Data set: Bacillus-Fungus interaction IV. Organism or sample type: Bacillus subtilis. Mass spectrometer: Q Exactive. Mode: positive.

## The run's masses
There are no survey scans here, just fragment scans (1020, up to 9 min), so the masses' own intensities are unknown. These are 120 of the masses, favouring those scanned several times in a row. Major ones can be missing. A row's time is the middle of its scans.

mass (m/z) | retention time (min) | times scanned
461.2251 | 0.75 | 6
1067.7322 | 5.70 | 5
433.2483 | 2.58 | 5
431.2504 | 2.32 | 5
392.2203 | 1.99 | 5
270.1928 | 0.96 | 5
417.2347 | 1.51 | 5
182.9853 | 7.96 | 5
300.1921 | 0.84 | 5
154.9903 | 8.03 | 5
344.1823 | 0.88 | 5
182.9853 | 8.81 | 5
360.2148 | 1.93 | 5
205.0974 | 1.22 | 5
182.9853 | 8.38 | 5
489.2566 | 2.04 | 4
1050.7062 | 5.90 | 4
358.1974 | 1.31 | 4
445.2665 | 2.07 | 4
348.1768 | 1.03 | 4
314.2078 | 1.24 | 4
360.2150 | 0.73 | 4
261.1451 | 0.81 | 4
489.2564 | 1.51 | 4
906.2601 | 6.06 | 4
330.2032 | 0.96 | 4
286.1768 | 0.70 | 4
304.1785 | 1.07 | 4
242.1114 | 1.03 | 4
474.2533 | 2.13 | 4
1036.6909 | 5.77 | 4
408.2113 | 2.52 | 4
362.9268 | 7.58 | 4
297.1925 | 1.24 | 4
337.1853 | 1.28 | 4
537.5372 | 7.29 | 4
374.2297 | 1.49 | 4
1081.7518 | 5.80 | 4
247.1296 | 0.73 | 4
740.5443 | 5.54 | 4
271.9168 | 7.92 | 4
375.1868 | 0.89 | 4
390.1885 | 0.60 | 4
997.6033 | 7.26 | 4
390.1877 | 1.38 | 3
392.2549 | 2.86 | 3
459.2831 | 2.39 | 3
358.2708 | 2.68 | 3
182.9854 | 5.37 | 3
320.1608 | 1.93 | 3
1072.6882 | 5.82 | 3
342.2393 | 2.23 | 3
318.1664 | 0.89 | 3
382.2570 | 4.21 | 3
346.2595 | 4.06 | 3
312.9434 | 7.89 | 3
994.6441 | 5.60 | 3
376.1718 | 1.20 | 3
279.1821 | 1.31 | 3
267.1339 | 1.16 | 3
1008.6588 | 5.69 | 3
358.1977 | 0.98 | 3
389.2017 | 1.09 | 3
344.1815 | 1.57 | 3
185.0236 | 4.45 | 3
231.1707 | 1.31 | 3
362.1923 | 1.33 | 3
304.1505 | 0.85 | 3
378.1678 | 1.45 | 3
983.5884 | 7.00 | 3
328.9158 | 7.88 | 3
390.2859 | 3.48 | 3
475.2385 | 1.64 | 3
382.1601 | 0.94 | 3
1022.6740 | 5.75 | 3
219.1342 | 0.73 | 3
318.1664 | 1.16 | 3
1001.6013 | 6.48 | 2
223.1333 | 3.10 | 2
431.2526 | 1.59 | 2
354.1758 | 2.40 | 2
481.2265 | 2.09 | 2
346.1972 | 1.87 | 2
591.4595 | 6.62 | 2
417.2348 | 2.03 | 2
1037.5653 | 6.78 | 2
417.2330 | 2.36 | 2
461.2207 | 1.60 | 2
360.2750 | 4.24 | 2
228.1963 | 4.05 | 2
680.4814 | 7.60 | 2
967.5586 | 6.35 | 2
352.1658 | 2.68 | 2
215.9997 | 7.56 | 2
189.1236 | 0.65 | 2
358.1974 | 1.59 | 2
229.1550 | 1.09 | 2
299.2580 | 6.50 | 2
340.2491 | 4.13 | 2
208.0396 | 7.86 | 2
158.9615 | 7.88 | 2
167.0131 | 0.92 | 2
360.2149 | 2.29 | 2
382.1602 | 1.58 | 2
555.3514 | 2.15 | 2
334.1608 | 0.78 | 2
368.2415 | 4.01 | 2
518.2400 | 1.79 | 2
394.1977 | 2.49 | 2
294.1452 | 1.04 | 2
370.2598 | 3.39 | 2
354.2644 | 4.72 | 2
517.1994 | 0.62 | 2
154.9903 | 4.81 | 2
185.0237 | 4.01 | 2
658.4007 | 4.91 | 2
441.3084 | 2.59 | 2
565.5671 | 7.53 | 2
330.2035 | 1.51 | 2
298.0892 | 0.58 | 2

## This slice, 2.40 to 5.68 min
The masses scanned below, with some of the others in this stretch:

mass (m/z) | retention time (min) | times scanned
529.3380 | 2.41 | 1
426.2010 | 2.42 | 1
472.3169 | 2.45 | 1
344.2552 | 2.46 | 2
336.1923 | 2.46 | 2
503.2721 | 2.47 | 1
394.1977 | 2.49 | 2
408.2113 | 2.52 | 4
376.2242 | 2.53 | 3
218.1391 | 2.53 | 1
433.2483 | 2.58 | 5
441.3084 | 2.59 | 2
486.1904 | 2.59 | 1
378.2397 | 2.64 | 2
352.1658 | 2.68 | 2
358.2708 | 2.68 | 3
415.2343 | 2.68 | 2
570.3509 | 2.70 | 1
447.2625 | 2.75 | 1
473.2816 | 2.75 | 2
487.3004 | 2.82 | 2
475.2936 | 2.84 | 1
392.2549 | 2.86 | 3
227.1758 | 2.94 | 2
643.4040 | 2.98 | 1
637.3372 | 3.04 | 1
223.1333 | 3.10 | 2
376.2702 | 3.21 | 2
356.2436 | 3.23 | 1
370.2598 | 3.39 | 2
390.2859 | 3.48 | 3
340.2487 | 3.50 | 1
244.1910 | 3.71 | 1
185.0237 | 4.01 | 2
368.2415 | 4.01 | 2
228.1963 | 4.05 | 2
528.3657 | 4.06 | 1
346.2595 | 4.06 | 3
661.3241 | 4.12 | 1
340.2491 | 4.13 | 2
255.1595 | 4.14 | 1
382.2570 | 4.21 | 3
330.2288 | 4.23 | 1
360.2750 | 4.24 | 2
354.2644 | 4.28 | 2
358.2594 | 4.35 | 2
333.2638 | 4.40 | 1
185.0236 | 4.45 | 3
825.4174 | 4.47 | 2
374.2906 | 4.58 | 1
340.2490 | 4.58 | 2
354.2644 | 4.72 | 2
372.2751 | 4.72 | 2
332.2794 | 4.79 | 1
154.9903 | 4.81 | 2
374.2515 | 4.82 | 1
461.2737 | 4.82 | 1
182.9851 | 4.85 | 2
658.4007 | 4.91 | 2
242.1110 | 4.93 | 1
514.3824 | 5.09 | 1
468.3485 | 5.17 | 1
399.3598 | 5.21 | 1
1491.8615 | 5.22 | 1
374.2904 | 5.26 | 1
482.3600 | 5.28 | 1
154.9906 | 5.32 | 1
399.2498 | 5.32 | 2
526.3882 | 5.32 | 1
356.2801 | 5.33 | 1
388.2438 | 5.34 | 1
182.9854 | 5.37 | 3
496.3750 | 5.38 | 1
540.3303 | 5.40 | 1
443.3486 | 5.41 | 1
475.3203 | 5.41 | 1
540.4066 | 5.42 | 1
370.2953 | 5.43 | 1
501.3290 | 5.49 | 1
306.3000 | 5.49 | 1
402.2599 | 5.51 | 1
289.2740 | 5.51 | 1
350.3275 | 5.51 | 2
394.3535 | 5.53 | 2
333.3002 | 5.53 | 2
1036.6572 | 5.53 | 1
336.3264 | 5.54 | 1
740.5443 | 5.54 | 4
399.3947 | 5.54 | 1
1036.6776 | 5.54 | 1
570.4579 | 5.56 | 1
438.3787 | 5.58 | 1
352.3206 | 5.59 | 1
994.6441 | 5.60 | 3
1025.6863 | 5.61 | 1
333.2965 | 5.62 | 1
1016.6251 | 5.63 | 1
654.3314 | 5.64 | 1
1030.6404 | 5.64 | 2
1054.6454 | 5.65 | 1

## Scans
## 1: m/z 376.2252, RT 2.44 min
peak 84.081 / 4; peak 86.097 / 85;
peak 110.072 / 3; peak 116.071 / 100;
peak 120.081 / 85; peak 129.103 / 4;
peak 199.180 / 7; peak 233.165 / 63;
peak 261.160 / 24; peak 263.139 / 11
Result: Tentatively Leu-Phe-Pro, CC(C)CC(N)C(=O)NC(Cc1ccccc1)C(=O)N1CCCC1C(=O)O or a related isomer (C20H29N3O4, [M+H]+).
Possible structures for C20H29N3O4 [M+H]+ (probability): Leu-Phe-Pro, CC(C)CC(N)C(=O)NC(Cc1ccccc1)C(=O)N1CCCC1C(=O)O, p=0.25 | Ile-Phe-Pro, CCC(C)C(N)C(=O)NC(Cc1ccccc1)C(=O)N1CCCC1C(=O)O, p=0.09 | Phe-Leu-Pro, CC(C)CC(NC(=O)C(N)Cc1ccccc1)C(=O)N1CCCC1C(=O)O, p=0.04 | Phe-Ile-Pro, CCC(C)C(NC(=O)C(N)Cc1ccccc1)C(=O)N1CCCC1C(=O)O, p=0.04 | none of these, p=0.58
Annotated peaks: 263.139 C14H19N2O3+ | 261.160 C15H21N2O2+ | 233.165 C14H21N2O+ | 199.180 C11H23N2O+ | 120.081 C8H10N+ | 116.071 C5H10NO2+ | 86.097 C5H12N+

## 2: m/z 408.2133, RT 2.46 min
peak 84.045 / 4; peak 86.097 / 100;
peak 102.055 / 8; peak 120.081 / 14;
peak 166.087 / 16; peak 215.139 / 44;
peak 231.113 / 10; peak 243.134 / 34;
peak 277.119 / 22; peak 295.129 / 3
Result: Tentatively Ile-Glu-Phe, CCC(C)C(N)C(=O)NC(CCC(=O)O)C(=O)NC(Cc1ccccc1)C(=O)O or a related isomer (C20H29N3O6, [M+H]+).
Possible structures for C20H29N3O6 [M+H]+ (probability): Ile-Glu-Phe, CCC(C)C(N)C(=O)NC(CCC(=O)O)C(=O)NC(Cc1ccccc1)C(=O)O, p=0.34 | Leu-Glu-Phe, CC(C)CC(N)C(=O)NC(CCC(=O)O)C(=O)NC(Cc1ccccc1)C(=O)O, p=0.09 | Glu-Ile-Phe, CCC(C)C(NC(=O)C(N)CCC(=O)O)C(=O)NC(Cc1ccccc1)C(=O)O, p=0.04 | none of these, p=0.53
Annotated peaks: 277.119 C14H17N2O4+ | 243.134 C11H19N2O4+ | 231.113 C13H15N2O2+ | 215.139 C10H19N2O3+ | 166.087 C9H12NO2+ | 120.081 C8H10N+ | 102.055 C4H8NO2+ | 86.097 C5H12N+ | 84.045 C4H6NO+

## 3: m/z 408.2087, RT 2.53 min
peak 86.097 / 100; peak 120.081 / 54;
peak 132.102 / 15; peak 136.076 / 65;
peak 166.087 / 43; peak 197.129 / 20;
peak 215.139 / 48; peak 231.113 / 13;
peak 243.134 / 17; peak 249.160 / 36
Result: By mass alone: 136.076 C8H10NO+, 132.102 C6H14NO2+, 120.081 C8H10N+, 86.097 C5H12N+.

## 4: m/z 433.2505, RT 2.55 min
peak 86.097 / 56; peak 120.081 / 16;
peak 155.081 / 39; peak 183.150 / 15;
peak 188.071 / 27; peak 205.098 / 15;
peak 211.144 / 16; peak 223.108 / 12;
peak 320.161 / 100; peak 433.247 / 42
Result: By mass alone: 155.081 C7H11N2O2+, 120.081 C8H10N+, 86.097 C5H12N+.

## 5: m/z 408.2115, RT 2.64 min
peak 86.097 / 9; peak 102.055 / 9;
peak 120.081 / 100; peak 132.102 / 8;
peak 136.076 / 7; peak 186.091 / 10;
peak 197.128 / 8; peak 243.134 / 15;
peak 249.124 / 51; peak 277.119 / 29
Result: Ion C20H30N3O6+, likely [M+H]+ of C20H29N3O6; structure open.
Annotated peaks: 277.119 C14H17N2O4+ | 249.124 C13H17N2O3+ | 243.134 C11H19N2O4+ | 197.128 C10H17N2O2+ | 186.091 C12H12NO+ | 136.076 C8H10NO+ | 132.102 C6H14NO2+ | 120.081 C8H10N+ | 102.055 C4H8NO2+ | 86.097 C5H12N+

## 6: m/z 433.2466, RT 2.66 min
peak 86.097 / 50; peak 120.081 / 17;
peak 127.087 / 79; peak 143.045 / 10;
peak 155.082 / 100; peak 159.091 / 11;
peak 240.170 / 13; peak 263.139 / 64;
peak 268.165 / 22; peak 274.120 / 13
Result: Ion C22H33N4O5+, likely [M+H]+ of C22H32N4O5; structure open. This scan alone may not settle the call.
Annotated peaks: 274.120 C14H16N3O3+ | 268.165 C13H22N3O3+ | 263.139 C14H19N2O3+ | 240.170 C12H22N3O2+ | 159.091 C10H11N2+ | 155.082 C7H11N2O2+ | 143.045 C5H7N2O3+ | 127.087 C6H11N2O+ | 120.081 C8H10N+ | 86.097 C5H12N+

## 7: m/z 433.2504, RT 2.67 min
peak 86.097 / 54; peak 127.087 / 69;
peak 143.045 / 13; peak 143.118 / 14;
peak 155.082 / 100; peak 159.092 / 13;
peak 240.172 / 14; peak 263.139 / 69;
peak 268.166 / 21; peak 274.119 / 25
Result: By mass alone: 159.092 C10H11N2+, 155.082 C7H11N2O2+, 143.118 C7H15N2O+, 143.045 C5H7N2O3+, 127.087 C6H11N2O+, 86.097 C5H12N+.

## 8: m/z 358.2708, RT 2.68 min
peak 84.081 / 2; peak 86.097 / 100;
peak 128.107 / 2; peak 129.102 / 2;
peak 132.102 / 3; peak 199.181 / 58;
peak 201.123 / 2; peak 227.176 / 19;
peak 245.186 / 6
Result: Ion C18H36N3O4+, likely [M+H]+ of C18H35N3O4; structure open.
Possible structures for C18H35N3O4 [M+H]+ (probability): Leu-leu-leu, CC(C)CC(N)C(=O)NC(CC(C)C)C(=O)NC(CC(C)C)C(=O)O, p=0.15 | Ile-Ile-Ile, CCC(C)C(N)C(=O)NC(C(=O)NC(C(=O)O)C(C)CC)C(C)CC, p=0.04 | none of these, p=0.81
Annotated peaks: 245.186 C12H25N2O3+ | 227.176 C12H23N2O2+ | 199.181 C11H23N2O+ | 86.097 C5H12N+

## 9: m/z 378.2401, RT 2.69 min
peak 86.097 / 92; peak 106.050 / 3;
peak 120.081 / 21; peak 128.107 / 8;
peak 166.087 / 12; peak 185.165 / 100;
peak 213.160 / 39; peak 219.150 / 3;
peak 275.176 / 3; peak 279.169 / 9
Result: Tentatively Ile-Val-Phe, CCC(C)C(N)C(=O)NC(C(=O)NC(Cc1ccccc1)C(=O)O)C(C)C or a related isomer (C20H31N3O4, [M+H]+).
Possible structures for C20H31N3O4 [M+H]+ (probability): Ile-Val-Phe, CCC(C)C(N)C(=O)NC(C(=O)NC(Cc1ccccc1)C(=O)O)C(C)C, p=0.13 | Leu-Val-Phe, CC(C)CC(N)C(=O)NC(C(=O)NC(Cc1ccccc1)C(=O)O)C(C)C, p=0.10 | Val-Leu-Phe, CC(C)CC(NC(=O)C(N)C(C)C)C(=O)NC(Cc1ccccc1)C(=O)O, p=0.07 | Val-Ile-Phe, CCC(C)C(NC(=O)C(N)C(C)C)C(=O)NC(Cc1ccccc1)C(=O)O, p=0.06 | none of these, p=0.64
Annotated peaks: 213.160 C11H21N2O2+ | 185.165 C10H21N2O+ | 166.087 C9H12NO2+ | 128.107 C7H14NO+ | 120.081 C8H10N+ | 86.097 C5H12N+

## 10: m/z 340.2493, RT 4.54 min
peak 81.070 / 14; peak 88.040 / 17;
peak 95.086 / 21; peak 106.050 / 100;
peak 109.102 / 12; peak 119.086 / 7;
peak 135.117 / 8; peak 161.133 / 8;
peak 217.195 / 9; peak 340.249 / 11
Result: Level 3: related to FA 22:2 amide of serine, with -C6H12 (-84.0939 Da). (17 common, 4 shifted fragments) Formula C19H33NO4, [M+H]+. Likely change: C6H12 fewer (shorter chain). Treat the relationship as a lead only.
Annotated peaks: 340.249 C19H34NO4+ (precursor) | 217.195 C16H25+ | 161.133 C12H17+ | 135.117 C10H15+ | 119.086 C9H11+ | 109.102 C8H13+ | 106.050 C3H8NO3+ | 95.086 C7H11+ | 88.040 C3H6NO2+ | 81.070 C6H9+

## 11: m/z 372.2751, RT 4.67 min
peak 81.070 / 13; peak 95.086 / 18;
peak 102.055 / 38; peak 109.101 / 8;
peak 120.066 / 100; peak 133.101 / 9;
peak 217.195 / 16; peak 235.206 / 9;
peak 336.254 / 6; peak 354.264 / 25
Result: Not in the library, but it fragments like FA 13:1 amide of threonine offset by +58.0419 = +C3H6O. 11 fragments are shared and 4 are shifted. Likely C20H37NO5, observed as [M+H]+. The scaffold is a hypothesis.
Annotated peaks: 354.264 C20H36NO4+ | 235.206 C16H27O+ | 133.101 C10H13+ | 120.066 C4H10NO3+ | 109.101 C8H13+ | 102.055 C4H8NO2+ | 95.086 C7H11+ | 81.070 C6H9+

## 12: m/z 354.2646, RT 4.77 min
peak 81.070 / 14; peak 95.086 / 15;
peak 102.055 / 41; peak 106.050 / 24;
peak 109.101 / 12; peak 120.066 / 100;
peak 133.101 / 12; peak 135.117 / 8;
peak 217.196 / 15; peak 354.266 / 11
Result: Comes out with scan 11, and the two masses fit one molecule, C20H37NO5, as [M+H]+ there and [M+H-H2O]+ here. That would make the ion C20H36NO4+.
Annotated peaks: 354.266 C20H36NO4+ (precursor) | 217.196 C16H25+ | 135.117 C10H15+ | 133.101 C10H13+ | 120.066 C4H10NO3+ | 109.101 C8H13+ | 102.055 C4H8NO2+ | 95.086 C7H11+ | 81.070 C6H9+

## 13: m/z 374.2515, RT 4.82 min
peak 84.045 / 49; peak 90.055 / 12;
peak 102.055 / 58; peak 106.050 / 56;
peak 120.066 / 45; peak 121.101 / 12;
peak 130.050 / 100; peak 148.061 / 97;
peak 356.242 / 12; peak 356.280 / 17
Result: Neutral losses: H2O to 356.242. By mass alone: 148.061 C5H10NO4+, 130.050 C5H8NO3+, 121.101 C9H13+, 120.066 C4H10NO3+, 106.050 C3H8NO3+, 102.055 C4H8NO2+, 90.055 C3H8NO2+, 84.045 C4H6NO+.

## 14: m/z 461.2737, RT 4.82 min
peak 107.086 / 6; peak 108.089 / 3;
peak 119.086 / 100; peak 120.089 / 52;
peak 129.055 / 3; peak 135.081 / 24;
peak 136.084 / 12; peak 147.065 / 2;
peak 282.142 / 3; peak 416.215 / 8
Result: By mass alone: 135.081 C9H11O+, 119.086 C9H11+, 107.086 C8H11+.

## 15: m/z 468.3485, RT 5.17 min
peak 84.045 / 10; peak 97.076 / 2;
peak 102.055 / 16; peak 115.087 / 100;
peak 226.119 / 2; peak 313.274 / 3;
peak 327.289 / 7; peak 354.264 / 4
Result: By mass alone: 115.087 C5H11N2O+, 102.055 C4H8NO2+, 84.045 C4H6NO+.

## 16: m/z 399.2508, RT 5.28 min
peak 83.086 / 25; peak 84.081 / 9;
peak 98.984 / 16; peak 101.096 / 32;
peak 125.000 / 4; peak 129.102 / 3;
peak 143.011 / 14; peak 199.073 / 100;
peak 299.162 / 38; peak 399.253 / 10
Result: [M+H]+ of Tri(butoxyethyl)phosphate (C18H39O7P); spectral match. CCCCOCCOP(=O)(OCCOCCCC)OCCOCCCC.
Annotated peaks: 399.253 C18H40O7P+ (precursor) | 299.162 C12H28O6P+ (piece *OP(=O)(OCCOCCCC)OCCOCCCC) | 199.073 C6H16O5P+ | 143.011 C2H8O5P+ | 125.000 C2H6O4P+ | 101.096 C6H13O+ (piece *CCOCCCC) | 98.984 H4O4P+ | 83.086 C6H11+

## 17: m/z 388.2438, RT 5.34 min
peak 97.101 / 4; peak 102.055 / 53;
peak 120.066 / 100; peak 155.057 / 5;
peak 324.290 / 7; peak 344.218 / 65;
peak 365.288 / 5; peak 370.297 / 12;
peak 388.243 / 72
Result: Tentative formulas, best first: C18H34N3O6+, score 0.40. By mass alone: 120.066 C4H10NO3+, 102.055 C4H8NO2+.

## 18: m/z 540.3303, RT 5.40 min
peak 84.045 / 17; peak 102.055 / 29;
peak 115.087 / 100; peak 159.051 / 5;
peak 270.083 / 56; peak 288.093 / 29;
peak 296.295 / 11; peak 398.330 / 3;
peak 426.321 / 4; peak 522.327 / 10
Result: By mass alone: 115.087 C5H11N2O+, 102.055 C4H8NO2+, 84.045 C4H6NO+.

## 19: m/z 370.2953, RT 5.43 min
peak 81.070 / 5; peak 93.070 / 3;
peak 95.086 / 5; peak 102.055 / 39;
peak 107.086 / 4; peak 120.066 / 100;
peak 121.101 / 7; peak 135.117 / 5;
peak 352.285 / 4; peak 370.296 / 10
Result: Ion formula C21H40NO4+; adduct and structure open.
Annotated peaks: 370.296 C21H40NO4+ (precursor) | 135.117 C10H15+ | 121.101 C9H13+ | 120.066 C4H10NO3+ | 102.055 C4H8NO2+ | 95.086 C7H11+ | 81.070 C6H9+

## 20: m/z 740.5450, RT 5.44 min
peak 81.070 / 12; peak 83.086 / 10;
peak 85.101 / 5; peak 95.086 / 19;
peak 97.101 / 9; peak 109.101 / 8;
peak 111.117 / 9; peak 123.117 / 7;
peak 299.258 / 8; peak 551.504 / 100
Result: Fragments are those of a phosphatidylglycerol (or its isomer BMP). Mass fits PG 32:0, C38H75O10P, as [M+NH4]+.
Annotated peaks: 551.504 C35H67O4+ | 299.258 C18H35O3+ | 123.117 C9H15+ | 111.117 C8H15+ | 109.101 C8H13+ | 97.101 C7H13+ | 95.086 C7H11+ | 85.101 C6H13+ | 83.086 C6H11+ | 81.070 C6H9+

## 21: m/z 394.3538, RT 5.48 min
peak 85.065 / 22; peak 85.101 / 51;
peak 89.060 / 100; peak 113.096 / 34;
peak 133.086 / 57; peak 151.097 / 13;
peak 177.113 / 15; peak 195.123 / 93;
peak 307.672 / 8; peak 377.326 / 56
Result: Ion C21H48NO5+, likely [M+NH4]+ of C21H44O5; structure open. Class: Organooxygen compounds.
Possible structures for C21H44O5 [M+NH4]+ (probability): 2-[2-[2-(2-tridecoxyethoxy)ethoxy]ethoxy]ethanol, CCCCCCCCCCCCCOCCOCCOCCOCCO, p=0.39 | 2-[2-[2-[2-(11-methyldodecoxy)ethoxy]ethoxy]ethoxy]ethanol, CC(C)CCCCCCCCCCOCCOCCOCCOCCO, p=0.11 | CCCCCCCCCC(C)CCOCCOCCOCCOCCO (in silico), p=0.03 | none of these, p=0.47
Annotated peaks: 377.326 C21H45O5+ | 195.123 C8H19O5+ | 151.097 C6H15O4+ | 113.096 C7H13O+ | 85.101 C6H13+ | 85.065 C5H9O+

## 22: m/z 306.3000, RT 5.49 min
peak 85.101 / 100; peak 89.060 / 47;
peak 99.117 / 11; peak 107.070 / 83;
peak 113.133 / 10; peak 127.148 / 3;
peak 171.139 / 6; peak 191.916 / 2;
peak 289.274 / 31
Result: Ion C17H40NO3+, likely [M+NH4]+ of C17H36O3; structure open.
Possible structures for C17H36O3 [M+NH4]+ (probability): 2-(2-tridecoxyethoxy)ethanol, CCCCCCCCCCCCCOCCOCCO, p=0.16 | 2-[2-(11-methyldodecoxy)ethoxy]ethanol, CC(C)CCCCCCCCCCOCCOCCO, p=0.08 | CCC(C)CCCCCCCCCOCCOCCO (in silico), p=0.03 | none of these, p=0.73
Annotated peaks: 289.274 C17H37O3+ | 113.133 C8H17+ | 107.070 C4H11O3+ | 99.117 C7H15+ | 85.101 C6H13+

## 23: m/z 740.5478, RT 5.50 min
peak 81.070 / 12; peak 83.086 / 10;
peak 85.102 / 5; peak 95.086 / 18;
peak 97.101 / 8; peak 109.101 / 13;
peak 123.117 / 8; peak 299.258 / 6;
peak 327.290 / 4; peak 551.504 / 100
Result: Level 3: PG 32:0 | C38H75O10P | [M+NH4]+.
Annotated peaks: 551.504 C35H67O4+ | 299.258 C18H35O3+ | 123.117 C9H15+ | 109.101 C8H13+ | 97.101 C7H13+ | 95.086 C7H11+ | 85.102 C6H13+ | 83.086 C6H11+ | 81.070 C6H9+

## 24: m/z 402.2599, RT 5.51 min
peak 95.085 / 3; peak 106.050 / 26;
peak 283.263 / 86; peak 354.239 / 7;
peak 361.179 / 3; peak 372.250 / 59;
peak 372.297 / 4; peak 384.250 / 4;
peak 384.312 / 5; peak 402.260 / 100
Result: Tentative formulas, best first: C19H36N3O6+, score 0.89. If right, neutral C19H35N3O6, [M+H]+. If C19H36N3O6+: peaks explained: 384.250 C19H34N3O5+, 372.250 C18H34N3O5+, 354.239 C18H32N3O4+, 283.263 C18H35O2+, 106.050 C3H8NO3+. Neutral losses: CH2O to 372.250.

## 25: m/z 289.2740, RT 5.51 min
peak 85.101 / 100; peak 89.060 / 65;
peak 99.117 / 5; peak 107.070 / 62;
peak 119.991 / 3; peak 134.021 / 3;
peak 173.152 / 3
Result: Comes out with scan 22, and the two masses fit one molecule, C17H36O3, as [M+NH4]+ there and [M+H]+ here. That would make the ion C17H37O3+.
Annotated peaks: 107.070 C4H11O3+ | 99.117 C7H15+ | 85.101 C6H13+

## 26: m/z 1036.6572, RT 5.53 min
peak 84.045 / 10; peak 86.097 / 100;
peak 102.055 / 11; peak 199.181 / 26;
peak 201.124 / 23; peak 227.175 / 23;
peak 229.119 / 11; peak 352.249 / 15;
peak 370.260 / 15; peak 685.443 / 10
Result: Ion C52H90N7O14+, likely [M+H]+ of C52H89N7O14; structure open. This scan alone may not settle the call.
Annotated peaks: 685.443 C39H61N2O8+ | 227.175 C12H23N2O2+ | 201.124 C9H17N2O3+ | 199.181 C11H23N2O+ | 102.055 C4H8NO2+ | 86.097 C5H12N+ | 84.045 C4H6NO+

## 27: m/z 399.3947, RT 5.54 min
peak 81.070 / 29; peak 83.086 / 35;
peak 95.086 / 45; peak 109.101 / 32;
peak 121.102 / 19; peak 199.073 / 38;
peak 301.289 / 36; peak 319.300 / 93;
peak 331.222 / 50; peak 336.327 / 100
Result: By mass alone: 121.102 C9H13+, 109.101 C8H13+, 95.086 C7H11+, 83.086 C6H11+, 81.070 C6H9+.

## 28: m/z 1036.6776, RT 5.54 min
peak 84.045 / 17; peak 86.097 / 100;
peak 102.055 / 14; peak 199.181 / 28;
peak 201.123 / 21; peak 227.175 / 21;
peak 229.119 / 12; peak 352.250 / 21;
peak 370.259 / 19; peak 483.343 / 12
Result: By mass alone: 102.055 C4H8NO2+, 86.097 C5H12N+, 84.045 C4H6NO+.

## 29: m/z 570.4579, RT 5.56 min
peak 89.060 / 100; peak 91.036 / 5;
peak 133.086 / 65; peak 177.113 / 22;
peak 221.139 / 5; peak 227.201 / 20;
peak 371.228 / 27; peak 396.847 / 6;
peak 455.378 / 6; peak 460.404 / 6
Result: Ion C29H64NO9+, likely [M+NH4]+ of C29H60O9; structure open. Class: Organooxygen compounds.
Possible structures for C29H60O9 [M+NH4]+ (probability): CCCCCCCCCCCC(C)OCCOCCOCCOCCOCCOCCOCCOCCO, p=0.26 | CCCCCCCCCCCCCOCCOCCOCCOCCOCCOCCOCCOCCO, p=0.14 | CCCCCCCCCCC(CC)OCCOCCOCCOCCOCCOCCOCCOCCO (in silico), p=0.04 | CCCCCCC(CCCCCC)OCCOCCOCCOCCOCCOCCOCCOCCO (in silico), p=0.03 | none of these, p=0.53
Annotated peaks: 371.228 C16H35O9+ | 227.201 C14H27O2+ | 221.139 C10H21O5+ | 177.113 C8H17O4+ | 133.086 C6H13O3+ | 89.060 C4H9O2+

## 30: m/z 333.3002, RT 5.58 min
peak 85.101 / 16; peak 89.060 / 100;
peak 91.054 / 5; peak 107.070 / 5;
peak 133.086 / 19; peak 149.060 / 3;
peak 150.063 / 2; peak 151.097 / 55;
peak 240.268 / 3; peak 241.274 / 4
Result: Tentatively 2-[2-(2-tridecoxyethoxy)ethoxy]ethanol, CCCCCCCCCCCCCOCCOCCOCCO or a related isomer (C19H40O4, [M+H]+). Class: Organooxygen compounds.
Annotated peaks: 151.097 C6H15O4+ | 107.070 C4H11O3+ | 91.054 C7H7+ | 85.101 C6H13+

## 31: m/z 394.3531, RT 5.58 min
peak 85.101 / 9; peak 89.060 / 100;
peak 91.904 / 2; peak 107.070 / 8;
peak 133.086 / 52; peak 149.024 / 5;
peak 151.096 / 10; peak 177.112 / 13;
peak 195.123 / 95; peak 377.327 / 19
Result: Ion C21H48NO5+, likely [M+NH4]+ of C21H44O5; structure open.
Possible structures for C21H44O5 [M+NH4]+ (probability): 2-[2-[2-(2-tridecoxyethoxy)ethoxy]ethoxy]ethanol, CCCCCCCCCCCCCOCCOCCOCCOCCO, p=0.13 | 2-[2-[2-(2-tridecan-7-yloxyethoxy)ethoxy]ethoxy]ethanol, CCCCCCC(CCCCCC)OCCOCCOCCOCCO, p=0.06 | CCCCCCCCCCCC(C)OCCOCCOCCOCCO (in silico), p=0.04 | none of these, p=0.77
Annotated peaks: 377.327 C21H45O5+ | 195.123 C8H19O5+ | 151.096 C6H15O4+ | 107.070 C4H11O3+ | 85.101 C6H13+

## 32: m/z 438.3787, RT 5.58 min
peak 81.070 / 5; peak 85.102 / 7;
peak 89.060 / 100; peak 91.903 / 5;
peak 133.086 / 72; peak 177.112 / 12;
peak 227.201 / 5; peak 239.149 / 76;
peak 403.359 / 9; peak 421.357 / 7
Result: Ion C23H52NO6+, likely [M+NH4]+ of C23H48O6; structure open.
Possible structures for C23H48O6 [M+NH4]+ (probability): 2-[2-[2-[2-(2-tridecoxyethoxy)ethoxy]ethoxy]ethoxy]ethanol, CCCCCCCCCCCCCOCCOCCOCCOCCOCCO, p=0.22 | CCCCCCCCCCCC(C)OCCOCCOCCOCCOCCO (in silico), p=0.05 | none of these, p=0.73
Annotated peaks: 239.149 C10H23O6+ | 227.201 C14H27O2+ | 85.102 C6H13+ | 81.070 C6H9+

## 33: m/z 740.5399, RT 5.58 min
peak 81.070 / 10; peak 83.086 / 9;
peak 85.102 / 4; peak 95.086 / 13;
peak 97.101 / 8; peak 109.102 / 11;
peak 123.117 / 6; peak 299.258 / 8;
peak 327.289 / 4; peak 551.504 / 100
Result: Ion C38H79NO10P+, likely [M+NH4]+ of C38H75O10P; structure open.
Annotated peaks: 551.504 C35H67O4+ | 327.289 C20H39O3+ | 299.258 C18H35O3+ | 123.117 C9H15+ | 109.102 C8H13+ | 97.101 C7H13+ | 95.086 C7H11+ | 83.086 C6H11+ | 81.070 C6H9+

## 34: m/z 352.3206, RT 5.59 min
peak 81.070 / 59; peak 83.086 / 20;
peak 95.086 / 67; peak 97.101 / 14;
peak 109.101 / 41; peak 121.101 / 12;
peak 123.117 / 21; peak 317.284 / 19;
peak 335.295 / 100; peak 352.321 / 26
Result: Tentatively the lipid FA 22:3 (C22H38O2, [M+NH4]+).
Annotated peaks: 352.321 C22H42NO2+ (precursor) | 335.295 C22H39O2+ | 317.284 C22H37O+ | 123.117 C9H15+ | 121.101 C9H13+ | 109.101 C8H13+ | 97.101 C7H13+ | 95.086 C7H11+ | 83.086 C6H11+ | 81.070 C6H9+

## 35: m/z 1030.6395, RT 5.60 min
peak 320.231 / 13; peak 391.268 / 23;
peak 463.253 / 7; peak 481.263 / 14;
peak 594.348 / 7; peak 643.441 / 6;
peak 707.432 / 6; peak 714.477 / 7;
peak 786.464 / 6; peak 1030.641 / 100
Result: Ion C51H89N7NaO13+, likely [M+Na]+ of C51H89N7O13; structure open.
Possible structures for C51H89N7O13 [M+Na]+ (probability): Surfactin A, CC(C)CCCCCCCC1CC(=O)NC(CCC(=O)O)C(=O)NC(CC(C)C)C(=O)NC(CC(C)C)C(=O)NC(C(C)C)C(=O)NC(CC(=O)O)C(=O)NC(CC(C)C)C(=O)NC(CC(C)C)C(=O)O1, p=0.17 | CCC(C)C1NC(=O)C(CC(C)C)NC(=O)C(CC(=O)O)NC(=O)C(C(C)C)NC(=O)C(CC(C)C)NC(=O)C(CC(C)C)NC(=O)C(CCC(=O)O)NC(=O)CC(CCCCCCCC(C)C)OC1=O, p=0.08 | CCC(C)CCCCCCC1CC(=O)NC(CCC(=O)O)C(=O)NC(CC(C)C)C(=O)NC(CC(C)C)C(=O)NC(C(C)C)C(=O)NC(CC(=O)O)C(=O)NC(CC(C)C)C(=O)NC(CC(C)C)C(=O)O1, p=0.08 | CCC(C)CCCCCCC1CC(=O)NC(CCC(=O)O)C(=O)NC(CC(C)C)C(=O)NC(CC(C)C)C(=O)NC(C(C)C)C(=O)NC(CC(=O)O)C(=O)NC(CC(C)C)C(=O)NC(C(C)CC)C(=O)O1, p=0.06 | Gageostatin C, CCC(C)CC(C)CCCC=CC(=O)NC(CCC(=O)O)C(=O)NC(CC(C)C)C(=O)NC(CC(C)C)C(=O)NC(C(=O)NC(CC(=O)O)C(=O)NC(CC(C)C)C(=O)NC(CC(C)C)C(=O)O)C(C)C, p=0.03 | none of these, p=0.58
Annotated peaks: 1030.641 C51H89N7NaO13+ (precursor) | 320.231 C16H31N3NaO2+

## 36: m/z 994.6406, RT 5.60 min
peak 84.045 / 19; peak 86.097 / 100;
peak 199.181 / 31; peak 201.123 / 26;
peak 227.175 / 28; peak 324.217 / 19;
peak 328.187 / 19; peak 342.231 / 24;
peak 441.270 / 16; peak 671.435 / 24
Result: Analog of Surfactin A (CC(C)CCCCCCCC1CC(=O)NC(CCC(=O)O)C(=O)NC(CC(C)C)C(=O)NC(CC(C)C)C(=O)NC(C(C)C)C(=O)NC(CC(=O)O)C(=O)NC(CC(C)C)C(=O)NC(CC(C)C)C(=O)O1); mass difference -14.0157, -CH2. (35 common, 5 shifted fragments) That gives C50H87N7O13 ([M+H]+). Probably one CH2 fewer (demethylated form or lower homolog); the site is not known.
Annotated peaks: 342.231 C21H30N2O2+• | 328.187 C15H26N3O5+ | 227.175 C12H23N2O2+ | 201.123 C9H17N2O3+ | 199.181 C11H23N2O+ | 86.097 C5H12N+ | 84.045 C4H6NO+

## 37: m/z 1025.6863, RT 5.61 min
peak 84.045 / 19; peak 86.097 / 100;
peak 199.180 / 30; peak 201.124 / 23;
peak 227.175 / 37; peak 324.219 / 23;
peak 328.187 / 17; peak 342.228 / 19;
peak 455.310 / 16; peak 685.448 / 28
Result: Comes out with scan 35, and together they fit one molecule, C51H89N7O13, as [M+Na]+ there and [M+NH4]+ here. That would make the ion C51H93N8O13+.
Possible structures for C51H89N7O13 [M+NH4]+ (probability): Surfactin A, CC(C)CCCCCCCC1CC(=O)NC(CCC(=O)O)C(=O)NC(CC(C)C)C(=O)NC(CC(C)C)C(=O)NC(C(C)C)C(=O)NC(CC(=O)O)C(=O)NC(CC(C)C)C(=O)NC(CC(C)C)C(=O)O1, p=0.24 | CCC(C)CCCCCCC1CC(=O)NC(CCC(=O)O)C(=O)NC(CC(C)C)C(=O)NC(CC(C)C)C(=O)NC(C(C)C)C(=O)NC(CC(=O)O)C(=O)NC(CC(C)C)C(=O)NC(C(C)CC)C(=O)O1, p=0.12 | CCC(C)C1NC(=O)C(CC(C)C)NC(=O)C(CC(=O)O)NC(=O)C(C(C)C)NC(=O)C(CC(C)C)NC(=O)C(CC(C)C)NC(=O)C(CCC(=O)O)NC(=O)CC(CCCCCCCC(C)C)OC1=O, p=0.09 | CCC(C)CCCCCCC1CC(=O)NC(CCC(=O)O)C(=O)NC(CC(C)C)C(=O)NC(CC(C)C)C(=O)NC(C(C)C)C(=O)NC(CC(=O)O)C(=O)NC(CC(C)C)C(=O)NC(CC(C)C)C(=O)O1, p=0.03 | none of these, p=0.52
Annotated peaks: 324.219 C19H26N5+ | 227.175 C12H23N2O2+ | 201.124 C9H17N2O3+ | 199.180 C11H23N2O+ | 86.097 C5H12N+ | 84.045 C4H6NO+

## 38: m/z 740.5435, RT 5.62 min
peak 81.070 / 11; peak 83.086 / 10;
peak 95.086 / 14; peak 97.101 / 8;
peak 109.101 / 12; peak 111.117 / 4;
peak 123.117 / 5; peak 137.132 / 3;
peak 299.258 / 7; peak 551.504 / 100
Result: [M+NH4]+ of PG 32:0, C38H75O10P (rule-based lipid annotation).
Annotated peaks: 551.504 C35H67O4+ | 299.258 C18H35O3+ | 123.117 C9H15+ | 109.101 C8H13+ | 97.101 C7H13+ | 95.086 C7H11+ | 83.086 C6H11+ | 81.070 C6H9+

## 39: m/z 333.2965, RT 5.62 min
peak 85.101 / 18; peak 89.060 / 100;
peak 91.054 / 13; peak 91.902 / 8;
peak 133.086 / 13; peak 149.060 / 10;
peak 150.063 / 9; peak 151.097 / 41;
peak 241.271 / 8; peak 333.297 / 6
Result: By mass alone: 133.086 C6H13O3+, 91.054 C7H7+, 89.060 C4H9O2+, 85.101 C6H13+.

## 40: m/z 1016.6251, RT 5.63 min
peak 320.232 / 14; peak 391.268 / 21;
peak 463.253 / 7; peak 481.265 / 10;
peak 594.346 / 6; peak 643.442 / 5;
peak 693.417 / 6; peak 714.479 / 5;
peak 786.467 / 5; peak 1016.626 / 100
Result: Comes out with scan 36, and the two masses fit one molecule, C50H87N7O13, as [M+H]+ there and [M+Na]+ here. So this ion is probably C50H87N7NaO13+.
Possible structures for C50H87N7O13 [M+Na]+ (probability): CC(C)CCCCCCCC1CC(=O)NC(CCC(=O)O)C(=O)NC(CC(C)C)C(=O)NC(CC(C)C)C(=O)NC(C(C)C)C(=O)NC(CC(=O)O)C(=O)NC(CC(C)C)C(=O)NC(C(C)C)C(=O)O1, p=0.43 | CCC(C)CCCCCCC1CC(=O)NC(CCC(=O)O)C(=O)NC(CC(C)C)C(=O)NC(CC(C)C)C(=O)NC(C(C)C)C(=O)NC(CC(=O)O)C(=O)NC(CC(C)C)C(=O)NC(C(C)C)C(=O)O1, p=0.06 | none of these, p=0.51
Annotated peaks: 1016.626 C50H87N7NaO13+ (precursor) | 786.467 C41H64N5O10+ | 320.232 C16H31N3NaO2+

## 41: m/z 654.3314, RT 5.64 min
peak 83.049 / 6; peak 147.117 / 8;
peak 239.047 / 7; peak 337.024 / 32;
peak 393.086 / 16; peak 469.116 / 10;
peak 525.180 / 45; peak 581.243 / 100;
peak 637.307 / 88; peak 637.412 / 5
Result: [M+NH4]+ of C33H50O8P2; best candidate, uncertain: CC(C)(C)c1ccc(OP2(=O)OCC3(CO2)COP(=O)(Oc2ccc(C(C)(C)C)cc2C(C)(C)C)OC3)c(C(C)(C)C)c1. Class: Organic phosphoric acids and derivatives.
Possible structures for C33H50O8P2 [M+NH4]+ (probability): CC(C)(C)c1ccc(OP2(=O)OCC3(CO2)COP(=O)(Oc2ccc(C(C)(C)C)cc2C(C)(C)C)OC3)c(C(C)(C)C)c1, p=0.66 | none of these, p=0.34
Annotated peaks: 637.307 C33H51O8P2+ | 581.243 C29H43O8P2+ | 525.180 C25H35O8P2+ | 469.116 C21H27O8P2+ | 393.086 C15H23O8P2+ | 337.024 C11H15O8P2+ | 239.047 C11H12O4P+ | 147.117 C11H15+ | 83.049 C5H7O+

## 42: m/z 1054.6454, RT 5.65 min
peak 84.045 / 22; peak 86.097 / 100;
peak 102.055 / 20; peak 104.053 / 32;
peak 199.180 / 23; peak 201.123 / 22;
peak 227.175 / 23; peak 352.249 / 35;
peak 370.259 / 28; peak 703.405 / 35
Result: By mass alone: 102.055 C4H8NO2+, 86.097 C5H12N+, 84.045 C4H6NO+.

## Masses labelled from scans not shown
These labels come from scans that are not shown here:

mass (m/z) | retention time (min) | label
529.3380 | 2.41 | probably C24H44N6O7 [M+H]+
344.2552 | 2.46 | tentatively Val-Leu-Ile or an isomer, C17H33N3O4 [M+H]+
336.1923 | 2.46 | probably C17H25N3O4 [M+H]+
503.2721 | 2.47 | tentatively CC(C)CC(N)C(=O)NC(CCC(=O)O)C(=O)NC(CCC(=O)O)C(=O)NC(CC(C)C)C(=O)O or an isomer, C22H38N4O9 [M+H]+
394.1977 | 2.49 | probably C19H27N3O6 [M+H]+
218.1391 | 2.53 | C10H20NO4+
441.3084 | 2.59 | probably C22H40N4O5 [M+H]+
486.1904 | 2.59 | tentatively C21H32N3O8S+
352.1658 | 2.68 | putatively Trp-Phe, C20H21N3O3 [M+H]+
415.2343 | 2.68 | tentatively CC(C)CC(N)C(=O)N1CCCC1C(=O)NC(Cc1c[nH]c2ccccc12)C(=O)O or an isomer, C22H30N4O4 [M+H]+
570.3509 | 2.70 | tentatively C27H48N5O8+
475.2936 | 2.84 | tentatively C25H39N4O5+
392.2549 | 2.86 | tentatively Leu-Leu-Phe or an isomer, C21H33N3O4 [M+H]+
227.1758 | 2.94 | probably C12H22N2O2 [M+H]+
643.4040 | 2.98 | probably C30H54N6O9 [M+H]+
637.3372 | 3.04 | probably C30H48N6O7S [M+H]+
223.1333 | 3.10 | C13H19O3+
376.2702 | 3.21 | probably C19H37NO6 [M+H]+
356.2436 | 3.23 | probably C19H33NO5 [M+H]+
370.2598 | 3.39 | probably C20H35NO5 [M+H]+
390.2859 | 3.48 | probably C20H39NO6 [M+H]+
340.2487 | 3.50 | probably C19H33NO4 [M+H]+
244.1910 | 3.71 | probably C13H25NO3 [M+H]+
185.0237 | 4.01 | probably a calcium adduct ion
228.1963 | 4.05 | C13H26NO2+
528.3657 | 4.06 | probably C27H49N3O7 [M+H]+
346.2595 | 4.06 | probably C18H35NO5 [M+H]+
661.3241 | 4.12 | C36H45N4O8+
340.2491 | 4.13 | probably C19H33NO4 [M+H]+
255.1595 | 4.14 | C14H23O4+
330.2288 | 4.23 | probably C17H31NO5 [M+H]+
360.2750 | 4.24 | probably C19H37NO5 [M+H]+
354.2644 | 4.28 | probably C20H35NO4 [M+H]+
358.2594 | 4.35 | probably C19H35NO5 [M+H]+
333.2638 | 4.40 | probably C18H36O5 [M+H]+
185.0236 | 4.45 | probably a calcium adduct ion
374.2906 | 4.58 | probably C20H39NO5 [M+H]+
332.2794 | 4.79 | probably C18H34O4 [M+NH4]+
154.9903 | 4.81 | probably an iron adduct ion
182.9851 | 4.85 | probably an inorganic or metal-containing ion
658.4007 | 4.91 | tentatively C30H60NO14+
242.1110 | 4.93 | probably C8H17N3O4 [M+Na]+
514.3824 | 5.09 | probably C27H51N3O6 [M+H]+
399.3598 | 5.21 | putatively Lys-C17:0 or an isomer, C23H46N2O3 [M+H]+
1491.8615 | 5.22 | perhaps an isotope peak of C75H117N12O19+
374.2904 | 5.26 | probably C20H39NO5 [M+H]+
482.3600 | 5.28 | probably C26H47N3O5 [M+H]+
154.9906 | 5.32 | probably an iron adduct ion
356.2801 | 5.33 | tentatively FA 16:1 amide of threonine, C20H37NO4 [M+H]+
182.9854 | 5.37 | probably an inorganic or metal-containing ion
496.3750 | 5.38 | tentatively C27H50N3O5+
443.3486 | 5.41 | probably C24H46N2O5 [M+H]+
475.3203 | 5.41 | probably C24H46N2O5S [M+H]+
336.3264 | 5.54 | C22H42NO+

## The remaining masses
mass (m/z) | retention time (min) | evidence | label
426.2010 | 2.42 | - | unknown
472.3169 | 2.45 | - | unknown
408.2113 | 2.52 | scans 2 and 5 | tentatively Ile-Glu-Phe or an isomer, C20H29N3O6 [M+H]+
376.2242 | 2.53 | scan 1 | tentatively Leu-Phe-Pro or an isomer, C20H29N3O4 [M+H]+
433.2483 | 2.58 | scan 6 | probably C22H32N4O5 [M+H]+
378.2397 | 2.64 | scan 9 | tentatively Ile-Val-Phe or an isomer, C20H31N3O4 [M+H]+
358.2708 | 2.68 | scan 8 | probably C18H35N3O4 [M+H]+
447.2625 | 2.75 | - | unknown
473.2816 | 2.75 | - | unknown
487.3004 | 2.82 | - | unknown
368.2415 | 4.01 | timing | probably [M+Na]+ of the molecule that gives 346.2595 (C18H35NO5)
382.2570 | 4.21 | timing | probably [M+Na]+ of the molecule that gives 360.2750 (C19H37NO5)
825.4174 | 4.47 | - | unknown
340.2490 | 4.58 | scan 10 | probably C19H33NO4 [M+H]+
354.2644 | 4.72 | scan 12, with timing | probably [M+H-H2O]+ of the molecule that gives 372.2751 (C20H37NO5)
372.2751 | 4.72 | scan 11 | probably C20H37NO5 [M+H]+
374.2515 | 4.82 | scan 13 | unknown
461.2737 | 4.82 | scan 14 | unknown
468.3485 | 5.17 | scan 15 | unknown
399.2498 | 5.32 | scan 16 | putatively Tri(butoxyethyl)phosphate, C18H39O7P [M+H]+, usually a lab contaminant
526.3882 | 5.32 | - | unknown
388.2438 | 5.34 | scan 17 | unknown
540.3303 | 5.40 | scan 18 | unknown
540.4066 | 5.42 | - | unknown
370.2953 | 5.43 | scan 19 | C21H40NO4+
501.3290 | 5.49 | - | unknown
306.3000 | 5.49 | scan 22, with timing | probably [M+NH4]+ of the molecule that gives 289.2740 (C17H36O3)
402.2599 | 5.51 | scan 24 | unknown
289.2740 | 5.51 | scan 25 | probably C17H36O3 [M+H]+
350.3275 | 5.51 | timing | probably [M+NH4]+ of the molecule that gives 333.3002 (tentatively 2-[2-(2-tridecoxyethoxy)ethoxy]ethanol or an isomer), usually a lab contaminant
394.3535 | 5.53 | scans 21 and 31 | probably C21H44O5 [M+NH4]+, in a PEG-type series, so probably a contaminant
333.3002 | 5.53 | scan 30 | tentatively 2-[2-(2-tridecoxyethoxy)ethoxy]ethanol or an isomer, C19H40O4 [M+H]+, usually a lab contaminant
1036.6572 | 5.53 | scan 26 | probably C52H89N7O14 [M+H]+
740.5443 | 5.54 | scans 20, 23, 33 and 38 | PG 32:0 or its isomer BMP, C38H75O10P [M+NH4]+
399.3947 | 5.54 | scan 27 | unknown
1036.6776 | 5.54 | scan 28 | unknown
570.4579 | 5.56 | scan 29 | probably C29H60O9 [M+NH4]+
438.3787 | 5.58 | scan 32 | probably C23H48O6 [M+NH4]+, in a PEG-type series, so probably a contaminant
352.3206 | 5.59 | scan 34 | tentatively FA 22:3, C22H38O2 [M+NH4]+
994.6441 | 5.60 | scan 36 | probably C50H87N7O13 [M+H]+
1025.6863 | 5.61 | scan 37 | probably C51H89N7O13 [M+NH4]+
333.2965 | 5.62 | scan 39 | unknown
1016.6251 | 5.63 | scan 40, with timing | probably [M+Na]+ of the molecule that gives 994.6441 (C50H87N7O13)
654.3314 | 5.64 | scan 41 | tentatively CC(C)(C)c1ccc(OP2(=O)OCC3(CO2)COP(=O)(Oc2ccc(C(C)(C)C)cc2C(C)(C)C)OC3)c(C(C)(C)C)c1, C33H50O8P2 [M+NH4]+, usually a lab contaminant
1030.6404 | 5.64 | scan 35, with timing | probably [M+Na]+ of the molecule that gives 1025.6863 (C51H89N7O13)
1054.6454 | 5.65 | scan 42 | unknown

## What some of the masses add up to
- At 4.06 min, 2 masses probably come from one molecule, C18H35NO5: 346.2595 [M+H]+ and 368.2415 [M+Na]+.
- At 4.24 min, 2 masses probably come from one molecule, C19H37NO5: 360.2750 [M+H]+ and 382.2570 [M+Na]+.
- At 4.72 min, 2 masses probably come from one molecule, C20H37NO5: 372.2751 [M+H]+ and 354.2644 [M+H-H2O]+.
- At 5.51 min, 2 masses probably come from one molecule, C17H36O3: 289.2740 [M+H]+ and 306.3000 [M+NH4]+.
- At 5.53 min, 2 masses probably come from one molecule, tentatively 2-[2-(2-tridecoxyethoxy)ethoxy]ethanol or an isomer (C19H40O4), usually a lab contaminant: 333.3002 [M+H]+ and 350.3275 [M+NH4]+.
- At 5.60 min, 2 masses probably come from one molecule, C50H87N7O13: 994.6441 [M+H]+ and 1016.6251 [M+Na]+.
- At 5.61 min, 2 masses probably come from one molecule, C51H89N7O13: 1025.6863 [M+NH4]+ and 1030.6404 [M+Na]+.